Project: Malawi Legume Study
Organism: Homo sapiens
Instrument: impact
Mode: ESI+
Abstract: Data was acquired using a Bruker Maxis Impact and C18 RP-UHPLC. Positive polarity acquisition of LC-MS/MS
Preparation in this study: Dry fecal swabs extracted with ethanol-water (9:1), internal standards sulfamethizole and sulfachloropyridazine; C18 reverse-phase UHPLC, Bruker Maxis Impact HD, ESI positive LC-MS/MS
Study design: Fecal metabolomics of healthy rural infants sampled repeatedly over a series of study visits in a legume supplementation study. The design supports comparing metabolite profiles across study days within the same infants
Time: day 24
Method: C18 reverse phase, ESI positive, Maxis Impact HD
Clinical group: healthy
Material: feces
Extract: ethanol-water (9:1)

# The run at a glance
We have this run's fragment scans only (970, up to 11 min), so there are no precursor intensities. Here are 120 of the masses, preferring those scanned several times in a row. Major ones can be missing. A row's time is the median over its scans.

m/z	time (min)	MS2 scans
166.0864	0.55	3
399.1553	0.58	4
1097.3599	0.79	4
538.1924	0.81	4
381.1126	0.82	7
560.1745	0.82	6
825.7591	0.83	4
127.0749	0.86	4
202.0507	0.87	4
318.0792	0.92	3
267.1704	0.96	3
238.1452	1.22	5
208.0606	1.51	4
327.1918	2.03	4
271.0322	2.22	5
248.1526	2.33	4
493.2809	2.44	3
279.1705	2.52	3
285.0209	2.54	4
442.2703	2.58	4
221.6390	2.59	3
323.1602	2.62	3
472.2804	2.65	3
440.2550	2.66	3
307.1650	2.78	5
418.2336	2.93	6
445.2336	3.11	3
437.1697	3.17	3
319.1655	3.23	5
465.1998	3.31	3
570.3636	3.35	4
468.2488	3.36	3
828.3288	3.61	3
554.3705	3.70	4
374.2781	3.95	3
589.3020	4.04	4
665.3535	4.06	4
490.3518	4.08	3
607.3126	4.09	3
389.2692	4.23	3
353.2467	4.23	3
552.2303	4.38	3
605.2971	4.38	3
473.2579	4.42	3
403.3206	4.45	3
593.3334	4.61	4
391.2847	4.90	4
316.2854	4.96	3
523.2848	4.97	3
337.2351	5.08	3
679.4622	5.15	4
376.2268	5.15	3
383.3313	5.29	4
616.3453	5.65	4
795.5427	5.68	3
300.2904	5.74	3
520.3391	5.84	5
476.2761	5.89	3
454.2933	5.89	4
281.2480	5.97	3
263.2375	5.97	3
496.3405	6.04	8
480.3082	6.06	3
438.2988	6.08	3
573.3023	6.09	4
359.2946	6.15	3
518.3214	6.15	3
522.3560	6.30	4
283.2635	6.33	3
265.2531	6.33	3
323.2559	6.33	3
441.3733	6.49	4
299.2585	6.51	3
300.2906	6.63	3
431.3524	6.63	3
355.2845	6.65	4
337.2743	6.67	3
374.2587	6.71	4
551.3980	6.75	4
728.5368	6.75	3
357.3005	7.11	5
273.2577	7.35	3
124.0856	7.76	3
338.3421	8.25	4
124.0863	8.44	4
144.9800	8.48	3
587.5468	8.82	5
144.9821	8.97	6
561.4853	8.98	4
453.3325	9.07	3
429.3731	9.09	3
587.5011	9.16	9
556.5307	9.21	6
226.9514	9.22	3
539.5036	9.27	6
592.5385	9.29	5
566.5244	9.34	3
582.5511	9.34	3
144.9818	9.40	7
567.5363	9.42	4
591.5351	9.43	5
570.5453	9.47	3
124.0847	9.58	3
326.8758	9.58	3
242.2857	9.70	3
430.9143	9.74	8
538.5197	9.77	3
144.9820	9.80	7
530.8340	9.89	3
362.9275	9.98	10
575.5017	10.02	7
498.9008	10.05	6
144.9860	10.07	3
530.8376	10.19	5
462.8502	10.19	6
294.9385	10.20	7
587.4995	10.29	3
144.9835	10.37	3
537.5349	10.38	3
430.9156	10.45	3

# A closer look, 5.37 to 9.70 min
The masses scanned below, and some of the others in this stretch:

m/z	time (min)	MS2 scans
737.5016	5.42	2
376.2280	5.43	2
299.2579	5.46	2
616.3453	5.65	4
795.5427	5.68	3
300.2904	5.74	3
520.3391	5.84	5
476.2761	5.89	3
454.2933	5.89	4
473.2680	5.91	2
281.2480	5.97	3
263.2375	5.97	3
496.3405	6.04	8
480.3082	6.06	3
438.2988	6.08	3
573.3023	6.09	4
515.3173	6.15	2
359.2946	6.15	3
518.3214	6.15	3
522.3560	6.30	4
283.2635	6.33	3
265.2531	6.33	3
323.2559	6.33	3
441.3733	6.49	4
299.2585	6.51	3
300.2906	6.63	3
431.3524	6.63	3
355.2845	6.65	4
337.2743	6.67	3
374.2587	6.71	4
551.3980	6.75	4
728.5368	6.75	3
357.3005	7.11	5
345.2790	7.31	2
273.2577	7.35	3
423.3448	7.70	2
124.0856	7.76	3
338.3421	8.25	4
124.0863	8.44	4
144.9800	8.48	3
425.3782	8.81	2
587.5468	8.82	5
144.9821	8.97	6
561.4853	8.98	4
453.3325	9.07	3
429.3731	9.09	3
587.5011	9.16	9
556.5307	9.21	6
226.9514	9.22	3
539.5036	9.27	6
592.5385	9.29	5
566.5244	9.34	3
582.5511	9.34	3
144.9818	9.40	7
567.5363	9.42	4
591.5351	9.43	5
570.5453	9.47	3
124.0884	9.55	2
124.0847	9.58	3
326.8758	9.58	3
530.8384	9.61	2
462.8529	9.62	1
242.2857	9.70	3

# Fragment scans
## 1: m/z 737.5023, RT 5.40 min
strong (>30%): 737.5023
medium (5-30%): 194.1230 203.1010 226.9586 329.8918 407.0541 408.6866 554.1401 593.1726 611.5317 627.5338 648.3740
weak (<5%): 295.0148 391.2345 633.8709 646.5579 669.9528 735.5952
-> Tentative composition C36H74NaO13+. This ion alone may not settle the call.

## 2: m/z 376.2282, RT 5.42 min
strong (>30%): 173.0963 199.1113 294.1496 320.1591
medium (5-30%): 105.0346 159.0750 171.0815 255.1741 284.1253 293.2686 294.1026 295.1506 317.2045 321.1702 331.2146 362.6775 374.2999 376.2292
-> Tentative composition C25H30NO2+. Estimated probability 0.79.
Fragment ions:
m/z 376.2292 C25H30NO2+ precursor
m/z 294.1496 C19H20NO2+ loss of C6H10
m/z 255.1741 C18H23O+
m/z 199.1113 C14H15O+
m/z 173.0963 C12H13O+
m/z 171.0815 C12H11O+
m/z 105.0346 C7H5O+

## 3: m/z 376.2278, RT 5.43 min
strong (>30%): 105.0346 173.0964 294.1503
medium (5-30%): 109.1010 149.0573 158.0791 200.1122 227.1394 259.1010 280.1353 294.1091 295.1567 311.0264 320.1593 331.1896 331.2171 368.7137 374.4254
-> Tentative composition C25H30NO2+. Estimated probability 0.61.
Fragment ions:
m/z 294.1503 C19H20NO2+ loss of C6H10
m/z 280.1353 C18H18NO2+ loss of C7H12
m/z 173.0964 C12H13O+
m/z 109.1010 C8H13+
m/z 105.0346 C7H5O+

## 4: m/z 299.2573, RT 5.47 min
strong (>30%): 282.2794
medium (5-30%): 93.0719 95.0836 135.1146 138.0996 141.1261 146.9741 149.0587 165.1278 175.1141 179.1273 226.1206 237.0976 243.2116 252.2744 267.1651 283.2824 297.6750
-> Composition C18H35O3+; not identified further. This scan alone may not settle the call. Much of the strong signal is not assigned to this ion.

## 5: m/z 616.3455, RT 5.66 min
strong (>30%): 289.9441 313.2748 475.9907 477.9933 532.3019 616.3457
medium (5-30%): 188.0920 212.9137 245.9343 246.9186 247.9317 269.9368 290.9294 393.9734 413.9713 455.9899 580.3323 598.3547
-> Tentative composition C27H55NO12P+. Much of the strong signal is not assigned to this ion.

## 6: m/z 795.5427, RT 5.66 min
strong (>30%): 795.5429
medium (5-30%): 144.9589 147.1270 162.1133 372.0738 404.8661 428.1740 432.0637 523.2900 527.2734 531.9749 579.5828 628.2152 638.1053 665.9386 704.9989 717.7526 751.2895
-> Tentative composition C39H80NaO14+. This ion alone may not settle the call.

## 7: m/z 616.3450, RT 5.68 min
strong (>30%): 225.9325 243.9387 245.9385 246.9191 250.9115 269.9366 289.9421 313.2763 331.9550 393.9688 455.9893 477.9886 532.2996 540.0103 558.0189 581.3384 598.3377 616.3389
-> Mass differences fit H2O to 598.3377.

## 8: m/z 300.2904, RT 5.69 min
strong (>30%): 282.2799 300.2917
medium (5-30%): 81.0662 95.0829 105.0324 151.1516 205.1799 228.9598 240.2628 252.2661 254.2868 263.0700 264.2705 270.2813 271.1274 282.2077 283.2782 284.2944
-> Composition C18H38NO2+; not identified further.

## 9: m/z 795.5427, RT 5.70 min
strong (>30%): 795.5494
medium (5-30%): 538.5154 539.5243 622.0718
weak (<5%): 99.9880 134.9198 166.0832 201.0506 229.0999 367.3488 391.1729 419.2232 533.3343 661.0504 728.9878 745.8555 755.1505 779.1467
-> Tentative composition C39H80NaO14+. This ion alone may not settle the call.

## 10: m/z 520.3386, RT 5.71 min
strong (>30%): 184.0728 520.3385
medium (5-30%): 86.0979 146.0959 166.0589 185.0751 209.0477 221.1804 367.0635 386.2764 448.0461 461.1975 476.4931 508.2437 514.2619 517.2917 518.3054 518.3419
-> Tentatively the lipid LPC 18:2 (C26H50NO7P, [M+H]+). Estimated probability 0.58.
Fragment ions:
m/z 520.3385 C26H51NO7P+ precursor
m/z 184.0728 C5H15NO4P+
m/z 146.0959 C10H12N+

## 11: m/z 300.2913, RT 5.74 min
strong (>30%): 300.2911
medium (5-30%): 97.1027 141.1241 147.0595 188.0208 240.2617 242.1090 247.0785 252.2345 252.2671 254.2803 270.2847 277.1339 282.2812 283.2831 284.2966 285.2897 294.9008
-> Composition C18H38NO2+; not identified further.

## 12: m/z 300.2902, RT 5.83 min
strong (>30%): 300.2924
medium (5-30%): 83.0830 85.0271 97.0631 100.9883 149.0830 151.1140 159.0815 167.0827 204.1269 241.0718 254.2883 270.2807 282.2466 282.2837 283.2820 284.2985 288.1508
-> Composition C18H38NO2+; not identified further.

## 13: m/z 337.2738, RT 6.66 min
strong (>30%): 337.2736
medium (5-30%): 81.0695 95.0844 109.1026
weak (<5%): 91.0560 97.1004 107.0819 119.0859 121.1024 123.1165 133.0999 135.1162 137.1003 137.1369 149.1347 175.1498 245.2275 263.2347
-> Composition C21H37O3+; not identified further. Estimated probability 0.99.
Chance of each structure for C21H36O3 [M+H]+:
Pregnanetriol, CC(O)C1(O)CCC2C3CCC4CC(O)CCC4(C)C3CCC21C: 0.10
oxiran-2-ylmethyl (9Z,12Z)-octadeca-9,12-dienoate, CCCCCC=CCC=CCCCCCCCC(=O)OCC1CO1: 0.06
oxetan-2-yl (9Z,12Z)-octadeca-9,12-dienoate, CCCCCC=CCC=CCCCCCCCC(=O)OC1CCO1: 0.05
other: 0.79
Fragment ions:
m/z 337.2736 C21H37O3+ precursor
m/z 245.2275 C18H29+ loss of C3H8O3
m/z 135.1162 C10H15+
m/z 123.1165 C9H15+
m/z 121.1024 C9H13+
m/z 119.0859 C9H11+
m/z 97.1004 C7H13+
m/z 95.0844 C7H11+
m/z 81.0695 C6H9+

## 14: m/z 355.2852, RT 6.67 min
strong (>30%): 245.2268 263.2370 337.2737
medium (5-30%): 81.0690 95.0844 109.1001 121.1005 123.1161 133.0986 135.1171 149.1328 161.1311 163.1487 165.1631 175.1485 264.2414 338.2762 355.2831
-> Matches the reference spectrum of MG 18:2: C21H38O4, ion [M+H]+.
Fragment ions:
m/z 355.2831 C21H39O4+ precursor
m/z 337.2737 C21H37O3+ loss of H2O
m/z 263.2370 C18H31O+ loss of C3H8O3
m/z 245.2268 C18H29+
m/z 175.1485 C13H19+
m/z 165.1631 C12H21+
m/z 163.1487 C12H19+
m/z 149.1328 C11H17+
m/z 135.1171 C10H15+
m/z 123.1161 C9H15+
m/z 121.1005 C9H13+
m/z 109.1001 C8H13+
m/z 95.0844 C7H11+
m/z 81.0690 C6H9+

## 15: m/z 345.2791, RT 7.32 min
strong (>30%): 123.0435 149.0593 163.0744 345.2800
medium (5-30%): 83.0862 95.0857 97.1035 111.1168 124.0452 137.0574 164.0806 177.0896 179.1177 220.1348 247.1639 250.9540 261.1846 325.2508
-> Composition C23H37O2+; not identified further. Estimated probability 1.00.
Fragment ions:
m/z 345.2800 C23H37O2+ precursor
m/z 261.1846 C17H25O2+ loss of C6H12
m/z 163.0744 C10H11O2+
m/z 149.0593 C9H9O2+
m/z 123.0435 C7H7O2+
m/z 111.1168 C8H15+
m/z 95.0857 C7H11+
m/z 83.0862 C6H11+

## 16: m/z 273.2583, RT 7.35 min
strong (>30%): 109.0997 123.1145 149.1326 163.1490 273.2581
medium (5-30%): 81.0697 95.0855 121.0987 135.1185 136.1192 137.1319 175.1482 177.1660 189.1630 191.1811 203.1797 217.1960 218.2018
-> Composition C20H33+; not identified further. Estimated probability 1.00.
Fragment ions:
m/z 273.2581 C20H33+ precursor
m/z 217.1960 C16H25+ loss of C4H8
m/z 203.1797 C15H23+ loss of C5H10
m/z 189.1630 C14H21+ loss of C6H12
m/z 175.1482 C13H19+ loss of C7H14
m/z 163.1490 C12H19+
m/z 149.1326 C11H17+
m/z 137.1319 C10H17+
m/z 95.0855 C7H11+
m/z 81.0697 C6H9+

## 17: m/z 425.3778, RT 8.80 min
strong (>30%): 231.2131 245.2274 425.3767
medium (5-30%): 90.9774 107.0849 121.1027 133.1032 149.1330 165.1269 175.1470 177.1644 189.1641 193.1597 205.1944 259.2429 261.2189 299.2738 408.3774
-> Composition C30H49O+; not identified further. Estimated probability 0.99.
Fragment ions:
m/z 425.3767 C30H49O+ precursor
m/z 299.2738 C22H35+
m/z 259.2429 C19H31+
m/z 245.2274 C18H29+
m/z 205.1944 C15H25+
m/z 193.1597 C13H21O+
m/z 189.1641 C14H21+
m/z 177.1644 C13H21+
m/z 175.1470 C13H19+
m/z 165.1269 C11H17O+
m/z 149.1330 C11H17+
m/z 107.0849 C8H11+

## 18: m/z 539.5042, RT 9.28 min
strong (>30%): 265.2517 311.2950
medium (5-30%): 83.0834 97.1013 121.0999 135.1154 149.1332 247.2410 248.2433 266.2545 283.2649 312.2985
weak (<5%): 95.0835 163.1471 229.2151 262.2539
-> Composition C34H67O4+; not identified further. Estimated probability 1.00.
Fragment ions:
m/z 311.2950 C20H39O2+
m/z 283.2649 C18H35O2+
m/z 265.2517 C18H33O+
m/z 247.2410 C18H31+
m/z 229.2151 C14H29O2+
m/z 163.1471 C12H19+
m/z 149.1332 C11H17+
m/z 97.1013 C7H13+

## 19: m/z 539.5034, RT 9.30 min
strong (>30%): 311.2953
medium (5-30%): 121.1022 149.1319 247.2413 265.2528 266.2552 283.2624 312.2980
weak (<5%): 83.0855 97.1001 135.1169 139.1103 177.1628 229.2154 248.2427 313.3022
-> Composition C34H67O4+; not identified further. Estimated probability 1.00. Class: Fatty Acyls.
Fragment ions:
m/z 311.2953 C20H39O2+
m/z 283.2624 C18H35O2+
m/z 265.2528 C18H33O+
m/z 247.2413 C18H31+
m/z 229.2154 C14H29O2+
m/z 149.1319 C11H17+
m/z 121.1022 C9H13+
m/z 83.0855 C6H11+

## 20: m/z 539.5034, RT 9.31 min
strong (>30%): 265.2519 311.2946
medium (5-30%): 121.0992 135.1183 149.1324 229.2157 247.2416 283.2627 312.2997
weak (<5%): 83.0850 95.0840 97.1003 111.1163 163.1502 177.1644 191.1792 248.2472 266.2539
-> Composition C34H67O4+; not identified further. Estimated probability 1.00. Class: Fatty Acyls.
Fragment ions:
m/z 311.2946 C20H39O2+
m/z 283.2627 C18H35O2+
m/z 265.2519 C18H33O+
m/z 247.2416 C18H31+
m/z 229.2157 C14H29O2+
m/z 177.1644 C13H21+
m/z 149.1324 C11H17+
m/z 97.1003 C7H13+

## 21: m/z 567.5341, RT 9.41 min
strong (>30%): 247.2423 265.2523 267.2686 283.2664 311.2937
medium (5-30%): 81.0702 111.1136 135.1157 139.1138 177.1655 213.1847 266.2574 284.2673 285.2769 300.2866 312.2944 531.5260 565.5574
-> Composition C36H71O4+; not identified further. Estimated probability 0.90.
Fragment ions:
m/z 311.2937 C20H39O2+
m/z 285.2769 C18H37O2+
m/z 267.2686 C18H35O+
m/z 265.2523 C18H33O+
m/z 247.2423 C18H31+
m/z 213.1847 C13H25O2+
m/z 135.1157 C10H15+
m/z 81.0702 C6H9+

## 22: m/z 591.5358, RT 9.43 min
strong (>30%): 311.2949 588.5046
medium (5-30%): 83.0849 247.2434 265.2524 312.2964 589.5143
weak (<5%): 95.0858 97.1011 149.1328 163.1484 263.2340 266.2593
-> Composition C38H71O4+; not identified further. Estimated probability 0.98. Class: Fatty Acyls.
Fragment ions:
m/z 311.2949 C20H39O2+
m/z 265.2524 C18H33O+
m/z 247.2434 C18H31+
m/z 163.1484 C12H19+
m/z 149.1328 C11H17+
m/z 83.0849 C6H11+

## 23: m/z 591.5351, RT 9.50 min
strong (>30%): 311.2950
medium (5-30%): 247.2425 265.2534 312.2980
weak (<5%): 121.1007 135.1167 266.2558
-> Composition C38H71O4+; not identified further. Estimated probability 0.94. Class: Fatty Acyls.
Fragment ions:
m/z 311.2950 C20H39O2+
m/z 265.2534 C18H33O+
m/z 247.2425 C18H31+
m/z 135.1167 C10H15+

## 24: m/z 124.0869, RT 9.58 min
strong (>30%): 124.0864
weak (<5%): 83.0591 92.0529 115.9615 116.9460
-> Tentative composition C6H10N3+. This scan alone may not settle the call.

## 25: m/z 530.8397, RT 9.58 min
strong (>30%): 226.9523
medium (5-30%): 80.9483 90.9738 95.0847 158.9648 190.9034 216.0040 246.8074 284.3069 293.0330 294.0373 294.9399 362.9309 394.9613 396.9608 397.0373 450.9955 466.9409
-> Likely salt cluster ion: C5H9O12Cl2Na7K+. This scan alone may not settle the call. Estimated probability 0.83.

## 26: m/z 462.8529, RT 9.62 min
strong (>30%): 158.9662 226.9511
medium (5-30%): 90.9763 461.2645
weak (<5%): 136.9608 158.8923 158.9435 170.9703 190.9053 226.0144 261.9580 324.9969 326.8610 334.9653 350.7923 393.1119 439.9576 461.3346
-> Likely inorganic or metal-containing ion. Estimated probability 0.80.

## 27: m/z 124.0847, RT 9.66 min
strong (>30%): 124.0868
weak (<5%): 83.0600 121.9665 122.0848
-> Composition C6H10N3+; not identified further. Estimated probability 0.91.
Fragment ions:
m/z 124.0868 C6H10N3+ precursor
m/z 83.0600 C4H7N2+ loss of C2H3N

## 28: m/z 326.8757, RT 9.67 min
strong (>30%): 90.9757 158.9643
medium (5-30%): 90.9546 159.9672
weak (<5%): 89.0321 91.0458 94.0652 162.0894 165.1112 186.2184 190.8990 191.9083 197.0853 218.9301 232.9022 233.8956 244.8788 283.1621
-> Likely salt cluster ion: C2H4O4Cl2F3Na3K+. Estimated probability 0.97.

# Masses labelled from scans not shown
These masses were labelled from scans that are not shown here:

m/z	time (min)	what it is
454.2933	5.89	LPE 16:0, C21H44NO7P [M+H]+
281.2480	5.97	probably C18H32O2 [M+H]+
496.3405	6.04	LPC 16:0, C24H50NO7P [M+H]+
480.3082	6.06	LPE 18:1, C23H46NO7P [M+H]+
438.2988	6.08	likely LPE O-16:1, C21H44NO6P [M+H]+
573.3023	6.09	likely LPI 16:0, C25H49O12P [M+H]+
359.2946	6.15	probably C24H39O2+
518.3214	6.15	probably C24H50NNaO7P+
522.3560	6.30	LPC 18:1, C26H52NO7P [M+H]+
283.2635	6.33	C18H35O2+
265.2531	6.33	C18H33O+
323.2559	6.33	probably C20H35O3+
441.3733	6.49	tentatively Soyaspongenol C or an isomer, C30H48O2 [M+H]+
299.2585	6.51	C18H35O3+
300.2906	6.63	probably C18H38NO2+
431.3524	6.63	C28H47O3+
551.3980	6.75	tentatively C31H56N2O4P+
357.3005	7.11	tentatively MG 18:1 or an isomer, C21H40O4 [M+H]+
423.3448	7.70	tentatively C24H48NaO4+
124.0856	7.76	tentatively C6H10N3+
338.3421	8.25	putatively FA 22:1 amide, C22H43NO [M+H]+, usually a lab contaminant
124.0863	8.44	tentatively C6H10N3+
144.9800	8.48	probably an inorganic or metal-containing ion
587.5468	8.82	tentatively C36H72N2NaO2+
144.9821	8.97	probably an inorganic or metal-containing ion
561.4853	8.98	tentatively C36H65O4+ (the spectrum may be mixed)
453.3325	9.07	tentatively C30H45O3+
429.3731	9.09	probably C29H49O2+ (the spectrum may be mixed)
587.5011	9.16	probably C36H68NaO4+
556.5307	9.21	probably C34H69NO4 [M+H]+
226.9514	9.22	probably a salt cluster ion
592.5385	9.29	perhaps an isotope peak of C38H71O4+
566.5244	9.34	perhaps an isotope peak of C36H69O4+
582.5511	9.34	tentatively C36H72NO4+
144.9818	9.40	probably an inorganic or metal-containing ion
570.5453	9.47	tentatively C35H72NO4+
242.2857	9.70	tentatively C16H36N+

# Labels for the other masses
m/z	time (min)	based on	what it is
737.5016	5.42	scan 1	tentatively C36H74NaO13+
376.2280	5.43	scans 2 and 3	tentatively C25H30NO2+
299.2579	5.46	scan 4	probably C18H35O3+ (the spectrum may be mixed)
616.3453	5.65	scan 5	tentatively C27H55NO12P+ (the spectrum may be mixed)
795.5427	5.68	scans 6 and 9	tentatively C39H80NaO14+
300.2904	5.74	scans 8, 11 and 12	probably C18H38NO2+
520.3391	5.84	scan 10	tentatively LPC 18:2, C26H50NO7P [M+H]+
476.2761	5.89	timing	probably [M+Na]+ of the molecule that gives 454.2933 (LPE 16:0)
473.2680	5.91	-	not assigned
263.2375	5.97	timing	probably [M+H-H2O]+ of the molecule that gives 281.2480 (C18H32O2)
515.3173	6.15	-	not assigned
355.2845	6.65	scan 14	putatively MG 18:2, C21H38O4 [M+H]+
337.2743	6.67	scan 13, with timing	probably [M+H-H2O]+ of the molecule that gives 355.2845 (putatively MG 18:2)
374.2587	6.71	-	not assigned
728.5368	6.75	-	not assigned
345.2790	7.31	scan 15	C23H37O2+
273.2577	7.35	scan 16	C20H33+
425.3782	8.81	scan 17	C30H49O+
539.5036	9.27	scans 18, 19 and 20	C34H67O4+
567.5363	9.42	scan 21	C36H71O4+
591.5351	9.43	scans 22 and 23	C38H71O4+
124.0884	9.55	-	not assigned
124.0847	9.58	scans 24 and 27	tentatively C6H10N3+
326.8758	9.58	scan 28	probably a salt cluster ion
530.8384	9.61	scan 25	probably a salt cluster ion
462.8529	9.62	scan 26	probably an inorganic or metal-containing ion

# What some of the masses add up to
- At 5.89 min, 2 masses probably come from one molecule, LPE 16:0 (C21H44NO7P): 454.2933 [M+H]+ and 476.2761 [M+Na]+.
- At 5.97 min, 2 masses probably come from one molecule, C18H32O2: 281.2480 [M+H]+ and 263.2375 [M+H-H2O]+.
- At 6.65 min, 2 masses probably come from one molecule, putatively MG 18:2 (C21H38O4): 355.2845 [M+H]+ and 337.2743 [M+H-H2O]+.